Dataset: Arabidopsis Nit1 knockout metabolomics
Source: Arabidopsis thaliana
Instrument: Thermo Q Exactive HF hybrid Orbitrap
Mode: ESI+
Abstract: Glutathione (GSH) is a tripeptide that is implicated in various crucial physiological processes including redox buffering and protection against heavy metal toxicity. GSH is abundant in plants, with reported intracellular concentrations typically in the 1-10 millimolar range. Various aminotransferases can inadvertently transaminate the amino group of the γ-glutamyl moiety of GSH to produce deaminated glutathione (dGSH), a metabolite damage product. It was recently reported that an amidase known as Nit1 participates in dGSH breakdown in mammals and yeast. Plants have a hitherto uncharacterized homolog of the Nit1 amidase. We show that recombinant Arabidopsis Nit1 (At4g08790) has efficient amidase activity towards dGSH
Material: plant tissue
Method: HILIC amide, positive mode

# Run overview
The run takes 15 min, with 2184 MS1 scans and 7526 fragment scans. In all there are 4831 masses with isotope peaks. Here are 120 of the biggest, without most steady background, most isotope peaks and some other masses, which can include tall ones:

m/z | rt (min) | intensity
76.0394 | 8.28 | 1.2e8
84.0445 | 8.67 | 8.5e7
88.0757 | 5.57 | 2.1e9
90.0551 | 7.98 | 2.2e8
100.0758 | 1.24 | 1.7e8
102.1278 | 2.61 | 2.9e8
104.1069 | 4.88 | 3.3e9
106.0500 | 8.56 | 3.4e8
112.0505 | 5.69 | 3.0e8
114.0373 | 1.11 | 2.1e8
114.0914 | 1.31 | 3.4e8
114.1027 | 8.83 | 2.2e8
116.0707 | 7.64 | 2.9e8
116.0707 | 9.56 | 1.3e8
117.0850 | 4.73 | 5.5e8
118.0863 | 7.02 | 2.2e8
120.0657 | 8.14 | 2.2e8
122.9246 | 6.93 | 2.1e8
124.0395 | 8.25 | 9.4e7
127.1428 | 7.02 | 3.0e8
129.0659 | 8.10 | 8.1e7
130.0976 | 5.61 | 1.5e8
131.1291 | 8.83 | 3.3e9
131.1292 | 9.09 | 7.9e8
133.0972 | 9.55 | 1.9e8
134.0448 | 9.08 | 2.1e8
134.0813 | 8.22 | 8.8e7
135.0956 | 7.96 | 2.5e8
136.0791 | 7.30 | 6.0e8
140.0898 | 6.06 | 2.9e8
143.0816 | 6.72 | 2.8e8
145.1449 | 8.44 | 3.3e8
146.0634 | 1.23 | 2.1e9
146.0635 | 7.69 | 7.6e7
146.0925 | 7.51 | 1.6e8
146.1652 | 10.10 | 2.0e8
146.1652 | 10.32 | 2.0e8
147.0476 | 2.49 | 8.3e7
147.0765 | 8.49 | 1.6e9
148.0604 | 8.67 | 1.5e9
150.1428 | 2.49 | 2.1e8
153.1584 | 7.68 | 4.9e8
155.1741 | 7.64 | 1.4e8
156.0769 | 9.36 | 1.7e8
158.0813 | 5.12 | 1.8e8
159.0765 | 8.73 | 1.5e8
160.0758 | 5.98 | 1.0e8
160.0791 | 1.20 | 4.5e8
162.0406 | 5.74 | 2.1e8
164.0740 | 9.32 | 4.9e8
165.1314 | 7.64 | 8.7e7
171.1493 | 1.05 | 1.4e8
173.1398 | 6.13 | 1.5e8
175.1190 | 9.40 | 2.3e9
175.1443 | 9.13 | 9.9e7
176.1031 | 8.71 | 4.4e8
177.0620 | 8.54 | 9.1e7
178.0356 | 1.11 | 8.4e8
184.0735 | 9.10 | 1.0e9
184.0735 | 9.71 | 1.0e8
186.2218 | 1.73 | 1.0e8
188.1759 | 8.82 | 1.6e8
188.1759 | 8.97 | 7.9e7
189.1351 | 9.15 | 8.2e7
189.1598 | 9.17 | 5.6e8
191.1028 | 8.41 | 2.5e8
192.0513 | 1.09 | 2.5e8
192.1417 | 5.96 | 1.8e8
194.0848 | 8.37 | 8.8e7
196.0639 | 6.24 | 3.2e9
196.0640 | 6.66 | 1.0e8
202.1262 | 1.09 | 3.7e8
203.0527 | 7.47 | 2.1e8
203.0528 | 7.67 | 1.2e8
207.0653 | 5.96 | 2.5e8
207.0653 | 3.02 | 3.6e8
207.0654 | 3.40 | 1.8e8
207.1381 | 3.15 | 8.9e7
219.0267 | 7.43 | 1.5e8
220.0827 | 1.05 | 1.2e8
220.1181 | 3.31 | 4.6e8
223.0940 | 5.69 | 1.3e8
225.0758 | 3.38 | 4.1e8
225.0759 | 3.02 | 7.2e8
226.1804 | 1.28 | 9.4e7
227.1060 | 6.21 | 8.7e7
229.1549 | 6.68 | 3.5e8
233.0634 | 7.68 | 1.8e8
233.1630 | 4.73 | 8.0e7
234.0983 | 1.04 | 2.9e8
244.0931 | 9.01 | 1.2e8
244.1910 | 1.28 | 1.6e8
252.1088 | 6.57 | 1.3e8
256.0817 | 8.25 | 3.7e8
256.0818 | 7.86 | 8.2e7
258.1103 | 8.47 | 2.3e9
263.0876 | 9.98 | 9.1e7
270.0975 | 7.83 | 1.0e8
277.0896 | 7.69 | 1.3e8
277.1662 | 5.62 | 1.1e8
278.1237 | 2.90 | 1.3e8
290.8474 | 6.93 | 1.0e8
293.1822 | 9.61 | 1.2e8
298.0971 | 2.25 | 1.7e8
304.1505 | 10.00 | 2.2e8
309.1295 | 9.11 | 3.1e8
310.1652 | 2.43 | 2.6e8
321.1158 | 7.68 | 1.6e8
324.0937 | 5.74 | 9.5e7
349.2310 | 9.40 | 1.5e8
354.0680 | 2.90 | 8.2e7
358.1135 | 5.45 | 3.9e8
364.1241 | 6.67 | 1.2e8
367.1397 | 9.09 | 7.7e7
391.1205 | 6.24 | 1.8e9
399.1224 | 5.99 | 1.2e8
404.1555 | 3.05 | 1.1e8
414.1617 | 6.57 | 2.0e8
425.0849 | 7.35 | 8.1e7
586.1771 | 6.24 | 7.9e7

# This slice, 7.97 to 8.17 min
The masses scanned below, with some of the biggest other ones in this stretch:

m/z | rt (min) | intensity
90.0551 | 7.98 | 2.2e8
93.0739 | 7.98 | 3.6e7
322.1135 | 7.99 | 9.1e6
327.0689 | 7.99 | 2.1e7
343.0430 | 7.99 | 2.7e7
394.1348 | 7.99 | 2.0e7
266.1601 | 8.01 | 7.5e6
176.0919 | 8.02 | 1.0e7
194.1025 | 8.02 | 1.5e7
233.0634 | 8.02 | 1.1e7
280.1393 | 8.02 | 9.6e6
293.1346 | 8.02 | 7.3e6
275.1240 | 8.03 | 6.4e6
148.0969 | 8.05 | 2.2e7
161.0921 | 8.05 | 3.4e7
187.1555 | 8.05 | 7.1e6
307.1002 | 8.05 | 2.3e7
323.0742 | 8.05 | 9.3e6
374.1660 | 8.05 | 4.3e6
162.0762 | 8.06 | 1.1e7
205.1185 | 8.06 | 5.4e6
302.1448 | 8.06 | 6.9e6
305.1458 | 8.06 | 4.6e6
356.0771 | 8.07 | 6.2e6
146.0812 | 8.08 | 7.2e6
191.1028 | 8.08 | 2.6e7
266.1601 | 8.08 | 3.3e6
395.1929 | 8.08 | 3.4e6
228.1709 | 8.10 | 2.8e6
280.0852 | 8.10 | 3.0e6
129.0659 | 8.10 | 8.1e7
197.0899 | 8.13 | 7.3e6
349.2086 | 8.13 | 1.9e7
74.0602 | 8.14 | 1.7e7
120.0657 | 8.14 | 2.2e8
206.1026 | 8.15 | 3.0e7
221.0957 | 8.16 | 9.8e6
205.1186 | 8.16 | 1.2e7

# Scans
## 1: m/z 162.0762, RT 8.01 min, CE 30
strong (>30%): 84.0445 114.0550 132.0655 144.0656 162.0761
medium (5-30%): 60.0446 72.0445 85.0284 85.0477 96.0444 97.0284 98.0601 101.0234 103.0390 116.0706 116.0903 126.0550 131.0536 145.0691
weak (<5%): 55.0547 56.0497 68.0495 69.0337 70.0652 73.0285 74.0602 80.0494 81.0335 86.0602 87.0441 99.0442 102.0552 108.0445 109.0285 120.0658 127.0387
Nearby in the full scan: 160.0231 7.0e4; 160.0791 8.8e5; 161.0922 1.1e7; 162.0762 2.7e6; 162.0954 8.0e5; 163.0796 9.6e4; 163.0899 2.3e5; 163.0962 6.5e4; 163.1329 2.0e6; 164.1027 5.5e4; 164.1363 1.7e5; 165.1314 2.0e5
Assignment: Composition C6H12NO4+; not identified further. Confidence 1.00.
Assigned peaks:
60.0446 C2H6NO+
72.0445 C3H6NO+
84.0445 C4H6NO+
85.0284 C4H5O2+
96.0444 C5H6NO+
97.0284 C5H5O2+
98.0601 C5H8NO+
101.0234 C4H5O3+
103.0390 C4H7O3+
114.0550 C5H8NO2+
116.0706 C5H10NO2+
126.0550 C6H8NO2+
127.0387 C6H7O3+
132.0655 C5H10NO3+
144.0656 C6H10NO3+
162.0761 precursor

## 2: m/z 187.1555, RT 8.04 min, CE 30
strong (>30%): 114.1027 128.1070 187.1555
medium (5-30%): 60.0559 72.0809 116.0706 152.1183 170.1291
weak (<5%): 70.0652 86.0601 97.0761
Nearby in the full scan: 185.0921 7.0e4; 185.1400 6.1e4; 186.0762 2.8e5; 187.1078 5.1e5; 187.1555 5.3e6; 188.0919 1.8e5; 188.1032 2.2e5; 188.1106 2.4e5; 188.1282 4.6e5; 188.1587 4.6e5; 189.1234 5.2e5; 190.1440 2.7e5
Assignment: Likely formula C8H18N4O ([M+H]+, ion C8H19N4O+). Confidence 0.94. Class: Organonitrogen compounds.
Assigned peaks:
72.0809 C4H10N+
114.1027 C5H12N3+
128.1070 C7H14NO+
152.1183 C8H14N3+
170.1291 C8H16N3O+
187.1555 precursor
Ranked candidates for C8H18N4O [M+H]+:
C3:0 Agmatine, CCC(=O)NCCCCNC(=N)N: 23%
CC(=O)CNCCCCNC(=N)N: 3%
other: 74%

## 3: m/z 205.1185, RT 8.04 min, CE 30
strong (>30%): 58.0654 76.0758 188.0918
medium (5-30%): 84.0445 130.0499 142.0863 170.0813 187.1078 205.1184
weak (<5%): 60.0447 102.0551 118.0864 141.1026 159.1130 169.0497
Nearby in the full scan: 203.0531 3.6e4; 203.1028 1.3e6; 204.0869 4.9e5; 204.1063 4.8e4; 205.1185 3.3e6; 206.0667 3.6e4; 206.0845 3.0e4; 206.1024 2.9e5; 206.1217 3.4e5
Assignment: Likely formula C8H16N2O4 ([M+H]+, ion C8H17N2O4+). Confidence 0.99. Class: Carboxylic acids and derivatives.
Assigned peaks:
58.0654 C3H8N+
76.0758 C3H10NO+
84.0445 C4H6NO+
130.0499 C5H8NO3+
142.0863 C7H12NO2+
170.0813 C8H12NO3+
187.1078 C8H15N2O3+
188.0918 C8H14NO4+
205.1184 precursor

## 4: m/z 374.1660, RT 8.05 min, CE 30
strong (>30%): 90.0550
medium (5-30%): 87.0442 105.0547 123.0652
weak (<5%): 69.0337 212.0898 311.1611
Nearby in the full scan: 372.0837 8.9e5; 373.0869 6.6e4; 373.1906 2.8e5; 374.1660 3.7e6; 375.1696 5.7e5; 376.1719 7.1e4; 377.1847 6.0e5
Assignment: Formula only (level 4): ion C13H28NO11+; adduct uncertain.
Assigned peaks:
87.0442 C4H7O2+
105.0547 C4H9O3+
123.0652 C4H11O4+

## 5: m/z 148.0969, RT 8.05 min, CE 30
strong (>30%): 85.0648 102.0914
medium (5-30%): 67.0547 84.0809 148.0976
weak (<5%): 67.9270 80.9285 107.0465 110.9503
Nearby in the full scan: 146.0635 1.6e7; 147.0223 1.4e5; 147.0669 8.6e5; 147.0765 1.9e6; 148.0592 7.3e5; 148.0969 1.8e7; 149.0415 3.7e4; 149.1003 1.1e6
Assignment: Composition C6H14NO3+; not identified further. Confidence 1.00. Class: Carboxylic acids and derivatives.
Assigned peaks:
67.0547 C5H7+
84.0809 C5H10N+
85.0648 C5H9O+
102.0914 C5H12NO+
148.0976 precursor

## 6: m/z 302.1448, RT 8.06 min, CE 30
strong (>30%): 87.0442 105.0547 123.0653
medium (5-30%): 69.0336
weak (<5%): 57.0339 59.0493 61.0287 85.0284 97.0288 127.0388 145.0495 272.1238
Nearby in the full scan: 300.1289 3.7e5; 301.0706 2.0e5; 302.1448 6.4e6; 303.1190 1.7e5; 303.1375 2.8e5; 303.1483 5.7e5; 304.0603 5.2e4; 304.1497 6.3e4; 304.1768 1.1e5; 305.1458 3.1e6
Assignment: Composition C10H24NO9+; not identified further. Confidence 1.00.
Assigned peaks:
69.0336 C4H5O+
87.0442 C4H7O2+
105.0547 C4H9O3+
123.0653 C4H11O4+

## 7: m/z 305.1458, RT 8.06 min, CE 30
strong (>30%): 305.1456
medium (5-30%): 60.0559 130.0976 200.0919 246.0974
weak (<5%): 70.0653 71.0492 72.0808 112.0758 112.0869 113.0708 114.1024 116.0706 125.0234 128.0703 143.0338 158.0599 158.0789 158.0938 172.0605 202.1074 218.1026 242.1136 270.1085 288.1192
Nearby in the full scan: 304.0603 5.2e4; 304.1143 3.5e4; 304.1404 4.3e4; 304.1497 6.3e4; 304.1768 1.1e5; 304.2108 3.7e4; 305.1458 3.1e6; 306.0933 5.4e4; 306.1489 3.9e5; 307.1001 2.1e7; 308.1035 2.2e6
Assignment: Tentatively Nopaline, N=C(N)NCCCC(NC(CCC(=O)O)C(=O)O)C(=O)O (C11H20N4O6, [M+H]+). Confidence 0.62. Class: Carboxylic acids and derivatives.
Assigned peaks:
70.0653 C4H8N+
112.0869 C5H10N3+
125.0234 C6H5O3+
130.0976 C5H12N3O+
143.0338 C6H7O4+
158.0599 C10H8NO+
200.0919 C9H14NO4+
246.0974 C10H16NO6+
270.1085 C11H16N3O5+
288.1192 C11H18N3O6+
305.1456 precursor
Ranked candidates for C11H20N4O6 [M+H]+:
Nopaline, N=C(N)NCCCC(NC(CCC(=O)O)C(=O)O)C(=O)O: 62%
NNC=NCCCC(NC(CCC(=O)O)C(=O)O)C(=O)O: 4%
other: 34%

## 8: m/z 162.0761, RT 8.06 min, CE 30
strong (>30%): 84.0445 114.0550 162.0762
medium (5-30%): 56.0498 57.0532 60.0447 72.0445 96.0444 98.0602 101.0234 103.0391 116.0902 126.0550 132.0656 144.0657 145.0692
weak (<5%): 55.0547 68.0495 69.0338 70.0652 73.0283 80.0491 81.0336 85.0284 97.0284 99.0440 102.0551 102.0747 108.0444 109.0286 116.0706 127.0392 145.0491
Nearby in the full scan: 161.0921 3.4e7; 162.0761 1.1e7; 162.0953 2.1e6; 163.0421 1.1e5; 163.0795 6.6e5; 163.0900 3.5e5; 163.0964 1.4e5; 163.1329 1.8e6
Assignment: Composition C6H12NO4+; not identified further. Confidence 1.00.
Assigned peaks:
56.0498 C3H6N+
60.0447 C2H6NO+
72.0445 C3H6NO+
84.0445 C4H6NO+
85.0284 C4H5O2+
96.0444 C5H6NO+
98.0602 C5H8NO+
101.0234 C4H5O3+
102.0551 C4H8NO2+
103.0391 C4H7O3+
114.0550 C5H8NO2+
116.0706 C5H10NO2+
126.0550 C6H8NO2+
132.0656 C5H10NO3+
144.0657 C6H10NO3+
162.0762 precursor

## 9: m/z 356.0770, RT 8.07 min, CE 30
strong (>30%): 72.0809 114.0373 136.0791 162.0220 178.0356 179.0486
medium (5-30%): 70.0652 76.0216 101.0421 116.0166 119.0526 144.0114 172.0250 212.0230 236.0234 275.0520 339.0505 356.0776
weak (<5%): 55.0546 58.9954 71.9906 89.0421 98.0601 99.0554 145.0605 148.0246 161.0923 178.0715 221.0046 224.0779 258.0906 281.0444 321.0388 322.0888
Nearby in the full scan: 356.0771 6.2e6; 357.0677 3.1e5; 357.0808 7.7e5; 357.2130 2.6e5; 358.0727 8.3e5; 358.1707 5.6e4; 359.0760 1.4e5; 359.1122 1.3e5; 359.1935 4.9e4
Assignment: Likely formula C11H21N3O4S3 ([M+H]+, ion C11H22N3O4S3+). Confidence 0.99. Class: Carboxylic acids and derivatives.
Assigned peaks:
70.0652 C4H8N+
72.0809 C4H10N+
76.0216 C2H6NS+
101.0421 C5H9S+
114.0373 C5H8NS+
116.0166 C4H6NOS+
119.0526 C5H11OS+
136.0791 C5H14NOS+
144.0114 C5H6NO2S+
162.0220 C5H8NO3S+
172.0250 C7H10NS2+
178.0356 C6H12NOS2+
179.0486 C5H11N2O3S+
212.0230 C6H14NOS3+
221.0046 C6H9N2O3S2+
236.0234 C8H14NOS3+
275.0520 C10H15N2O3S2+
281.0444 C9H17N2O2S3+
339.0505 C11H19N2O4S3+
356.0776 precursor
Ranked candidates for C11H21N3O4S3 [M+H]+:
Sulforaphane-cysteine-glycine, C[S+]([O-])CCCCN=C(S)SCC(N)C(=O)NCC(=O)O: 44%
other: 56%

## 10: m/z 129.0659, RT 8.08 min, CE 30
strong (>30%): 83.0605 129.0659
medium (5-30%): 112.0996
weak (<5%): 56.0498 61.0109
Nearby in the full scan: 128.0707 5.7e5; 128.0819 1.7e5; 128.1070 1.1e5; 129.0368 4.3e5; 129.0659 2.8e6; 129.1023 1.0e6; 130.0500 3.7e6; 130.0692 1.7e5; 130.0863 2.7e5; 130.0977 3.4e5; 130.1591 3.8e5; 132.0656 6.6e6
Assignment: Likely formula C5H8N2O2 ([M+H]+, ion C5H9N2O2+). Confidence 0.96. Class: Carboxylic acids and derivatives.
Assigned peaks:
83.0605 C4H7N2+
129.0659 precursor
Ranked candidates for C5H8N2O2 [M+H]+:
3-methyl-4,5-dihydro-1H-pyrazole-5-carboxylic acid, CC1=NNC(C(=O)O)C1: 5%
2-Amino-4-cyanobutanoic acid, N#CCCC(N)C(=O)O: 5%
2-methyl-4,5-dihydro-1H-imidazole-5-carboxylic acid, CC1=NCC(C(=O)O)N1: 5%
1,4,5,6-tetrahydropyridazine-6-carboxylic acid, O=C(O)C1CCC=NN1: 4%
other: 81%

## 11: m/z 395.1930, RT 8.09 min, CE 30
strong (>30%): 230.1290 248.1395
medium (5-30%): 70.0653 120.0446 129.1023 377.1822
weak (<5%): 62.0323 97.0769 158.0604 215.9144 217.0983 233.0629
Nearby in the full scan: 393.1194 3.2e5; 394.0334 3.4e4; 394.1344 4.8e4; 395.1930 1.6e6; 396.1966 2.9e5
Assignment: Likely formula C18H26N4O6 ([M+H]+, ion C18H27N4O6+). Confidence 0.98. Class: Carboxylic acids and derivatives.
Assigned peaks:
70.0653 C4H8N+
120.0446 C7H6NO+
129.1023 C6H13N2O+
230.1290 C13H16N3O+
248.1395 C13H18N3O2+
377.1822 C18H25N4O5+

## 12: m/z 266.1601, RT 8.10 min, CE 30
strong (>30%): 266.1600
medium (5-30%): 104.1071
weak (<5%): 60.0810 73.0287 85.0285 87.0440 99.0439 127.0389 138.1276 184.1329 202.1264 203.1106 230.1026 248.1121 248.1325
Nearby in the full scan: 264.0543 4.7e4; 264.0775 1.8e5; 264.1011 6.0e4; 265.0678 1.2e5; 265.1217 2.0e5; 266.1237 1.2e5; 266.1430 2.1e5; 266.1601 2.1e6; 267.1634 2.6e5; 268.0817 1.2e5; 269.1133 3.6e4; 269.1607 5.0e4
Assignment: Likely formula C11H24NO6 ([M]+, ion C11H24NO6+). Confidence 0.92. Class: Organooxygen compounds.
Assigned peaks:
60.0810 C3H10N+
73.0287 C3H5O2+
85.0285 C4H5O2+
87.0440 C4H7O2+
99.0439 C5H7O2+
104.1071 C5H14NO+
127.0389 C6H7O3+
138.1276 C9H16N+
184.1329 C10H18NO2+
266.1600 precursor
Ranked candidates for C11H24NO6 [M]+:
C[N+](C)(C)CCOC1OC(CO)C(O)C(O)C1O: 44%
C[N+](C)(C)CCOCC1OC(O)C(O)C(O)C1O: 21%
other: 35%

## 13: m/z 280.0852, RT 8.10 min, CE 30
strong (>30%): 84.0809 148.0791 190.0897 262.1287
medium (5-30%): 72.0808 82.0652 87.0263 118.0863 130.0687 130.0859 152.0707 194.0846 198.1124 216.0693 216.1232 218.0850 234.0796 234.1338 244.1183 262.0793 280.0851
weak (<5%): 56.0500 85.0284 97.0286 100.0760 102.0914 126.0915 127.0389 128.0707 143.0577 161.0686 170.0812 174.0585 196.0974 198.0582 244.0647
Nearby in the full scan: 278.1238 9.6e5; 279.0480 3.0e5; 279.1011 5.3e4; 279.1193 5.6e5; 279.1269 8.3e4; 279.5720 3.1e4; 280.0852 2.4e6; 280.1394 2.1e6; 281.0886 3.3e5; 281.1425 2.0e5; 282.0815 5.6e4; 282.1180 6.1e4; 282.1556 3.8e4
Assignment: Likely formula C10H17NO6S ([M+H]+, ion C10H18NO6S+). Confidence 0.97. Class: Carboxylic acids and derivatives.
Assigned peaks:
72.0808 C4H10N+
82.0652 C5H8N+
84.0809 C5H10N+
87.0263 C4H7S+
118.0863 C5H12NO2+
128.0707 C6H10NO2+
130.0687 C6H12NS+
130.0859 C6H12NO2+
148.0791 C6H14NOS+
152.0707 C8H10NO2+
190.0897 C8H16NO2S+
194.0846 C7H16NO3S+
198.0582 C9H12NO2S+
198.1124 C10H16NO3+
216.0693 C9H14NO3S+
216.1232 C10H18NO4+
218.0850 C9H16NO3S+
234.0796 C9H16NO4S+
280.0851 precursor

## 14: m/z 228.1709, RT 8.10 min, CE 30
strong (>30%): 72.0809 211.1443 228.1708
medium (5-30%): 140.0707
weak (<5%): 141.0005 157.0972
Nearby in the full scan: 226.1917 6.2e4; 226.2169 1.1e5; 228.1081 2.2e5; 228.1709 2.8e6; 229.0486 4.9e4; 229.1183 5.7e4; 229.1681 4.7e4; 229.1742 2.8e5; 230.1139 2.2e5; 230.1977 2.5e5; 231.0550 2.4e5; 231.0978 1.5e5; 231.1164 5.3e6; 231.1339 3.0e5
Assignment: Likely formula C11H21N3O2 ([M+H]+, ion C11H22N3O2+). Confidence 0.95.
Assigned peaks:
72.0809 C4H10N+
140.0707 C7H10NO2+
157.0972 C7H13N2O2+
211.1443 C11H19N2O2+
228.1708 precursor
Ranked candidates for C11H21N3O2 [M+H]+:
NCCCCNCCCN1C(=O)CCC1=O (in silico): 16%
other: 84%

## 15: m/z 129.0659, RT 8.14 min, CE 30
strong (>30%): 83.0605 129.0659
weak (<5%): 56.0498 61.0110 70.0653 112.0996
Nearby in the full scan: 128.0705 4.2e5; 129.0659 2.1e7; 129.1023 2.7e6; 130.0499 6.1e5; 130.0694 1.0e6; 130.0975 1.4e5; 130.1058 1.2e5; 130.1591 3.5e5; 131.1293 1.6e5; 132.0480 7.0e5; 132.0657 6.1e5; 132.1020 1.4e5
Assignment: Likely formula C5H8N2O2 ([M+H]+, ion C5H9N2O2+). Confidence 0.96. Class: Carboxylic acids and derivatives.
Assigned peaks:
83.0605 C4H7N2+
129.0659 precursor
Ranked candidates for C5H8N2O2 [M+H]+:
3-methyl-4,5-dihydro-1H-pyrazole-5-carboxylic acid, CC1=NNC(C(=O)O)C1: 5%
2-Amino-4-cyanobutanoic acid, N#CCCC(N)C(=O)O: 5%
2-methyl-4,5-dihydro-1H-imidazole-5-carboxylic acid, CC1=NCC(C(=O)O)N1: 5%
1,4,5,6-tetrahydropyridazine-6-carboxylic acid, O=C(O)C1CCC=NN1: 4%
other: 81%

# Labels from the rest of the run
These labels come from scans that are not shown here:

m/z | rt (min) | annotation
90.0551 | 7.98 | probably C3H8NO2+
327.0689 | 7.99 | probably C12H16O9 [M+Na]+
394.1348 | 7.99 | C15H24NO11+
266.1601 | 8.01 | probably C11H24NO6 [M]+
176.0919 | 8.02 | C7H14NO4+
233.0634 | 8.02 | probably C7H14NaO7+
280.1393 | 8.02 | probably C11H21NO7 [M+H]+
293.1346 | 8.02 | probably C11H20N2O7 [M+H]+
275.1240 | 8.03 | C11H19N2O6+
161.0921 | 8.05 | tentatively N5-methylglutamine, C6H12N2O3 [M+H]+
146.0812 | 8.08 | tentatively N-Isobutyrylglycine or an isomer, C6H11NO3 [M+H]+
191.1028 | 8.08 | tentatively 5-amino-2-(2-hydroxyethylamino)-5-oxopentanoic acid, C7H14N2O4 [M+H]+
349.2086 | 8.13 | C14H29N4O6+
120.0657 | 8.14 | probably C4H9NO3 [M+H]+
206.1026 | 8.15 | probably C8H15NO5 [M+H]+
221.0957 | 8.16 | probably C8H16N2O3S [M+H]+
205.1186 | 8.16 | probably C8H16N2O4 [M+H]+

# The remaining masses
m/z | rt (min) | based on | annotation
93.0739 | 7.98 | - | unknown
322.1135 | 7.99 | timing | probably [M+NH4]+ of the molecule that gives 327.0689 (C12H16O9)
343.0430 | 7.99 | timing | probably [M+K]+ of the molecule that gives 327.0689 (C12H16O9)
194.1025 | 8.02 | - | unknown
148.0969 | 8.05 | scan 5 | C6H14NO3+
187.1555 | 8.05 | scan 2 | probably C8H18N4O [M+H]+
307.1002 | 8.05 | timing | probably [M+Na]+ of the molecule that gives 302.1448 (C10H20O9)
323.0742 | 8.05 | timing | probably [M+K]+ of the molecule that gives 302.1448 (C10H20O9)
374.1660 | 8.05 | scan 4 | C13H28NO11+
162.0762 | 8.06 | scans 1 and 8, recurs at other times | C6H12NO4+ (perhaps background, or a peak's tail)
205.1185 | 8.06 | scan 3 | probably C8H16N2O4 [M+H]+
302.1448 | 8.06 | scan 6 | C10H24NO9+, which with 307.1002 and 323.0742 fits [M+NH4]+ of C10H20O9
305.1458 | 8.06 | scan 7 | tentatively Nopaline, C11H20N4O6 [M+H]+
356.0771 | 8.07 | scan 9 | probably C11H21N3O4S3 [M+H]+
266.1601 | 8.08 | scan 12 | probably C11H24NO6 [M]+
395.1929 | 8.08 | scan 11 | probably C18H26N4O6 [M+H]+
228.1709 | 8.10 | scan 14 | probably C11H21N3O2 [M+H]+
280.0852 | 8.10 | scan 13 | probably C10H17NO6S [M+H]+
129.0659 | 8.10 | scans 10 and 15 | probably C5H8N2O2 [M+H]+
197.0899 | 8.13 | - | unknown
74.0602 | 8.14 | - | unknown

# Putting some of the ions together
- At 7.99 min, 3 masses probably come from one molecule, C12H16O9: 327.0689 [M+Na]+, 322.1135 [M+NH4]+ and 343.0430 [M+K]+.
- At 8.06 min, 3 masses probably come from one molecule, C10H20O9: 302.1448 [M+NH4]+, 307.1002 [M+Na]+ and 323.0742 [M+K]+.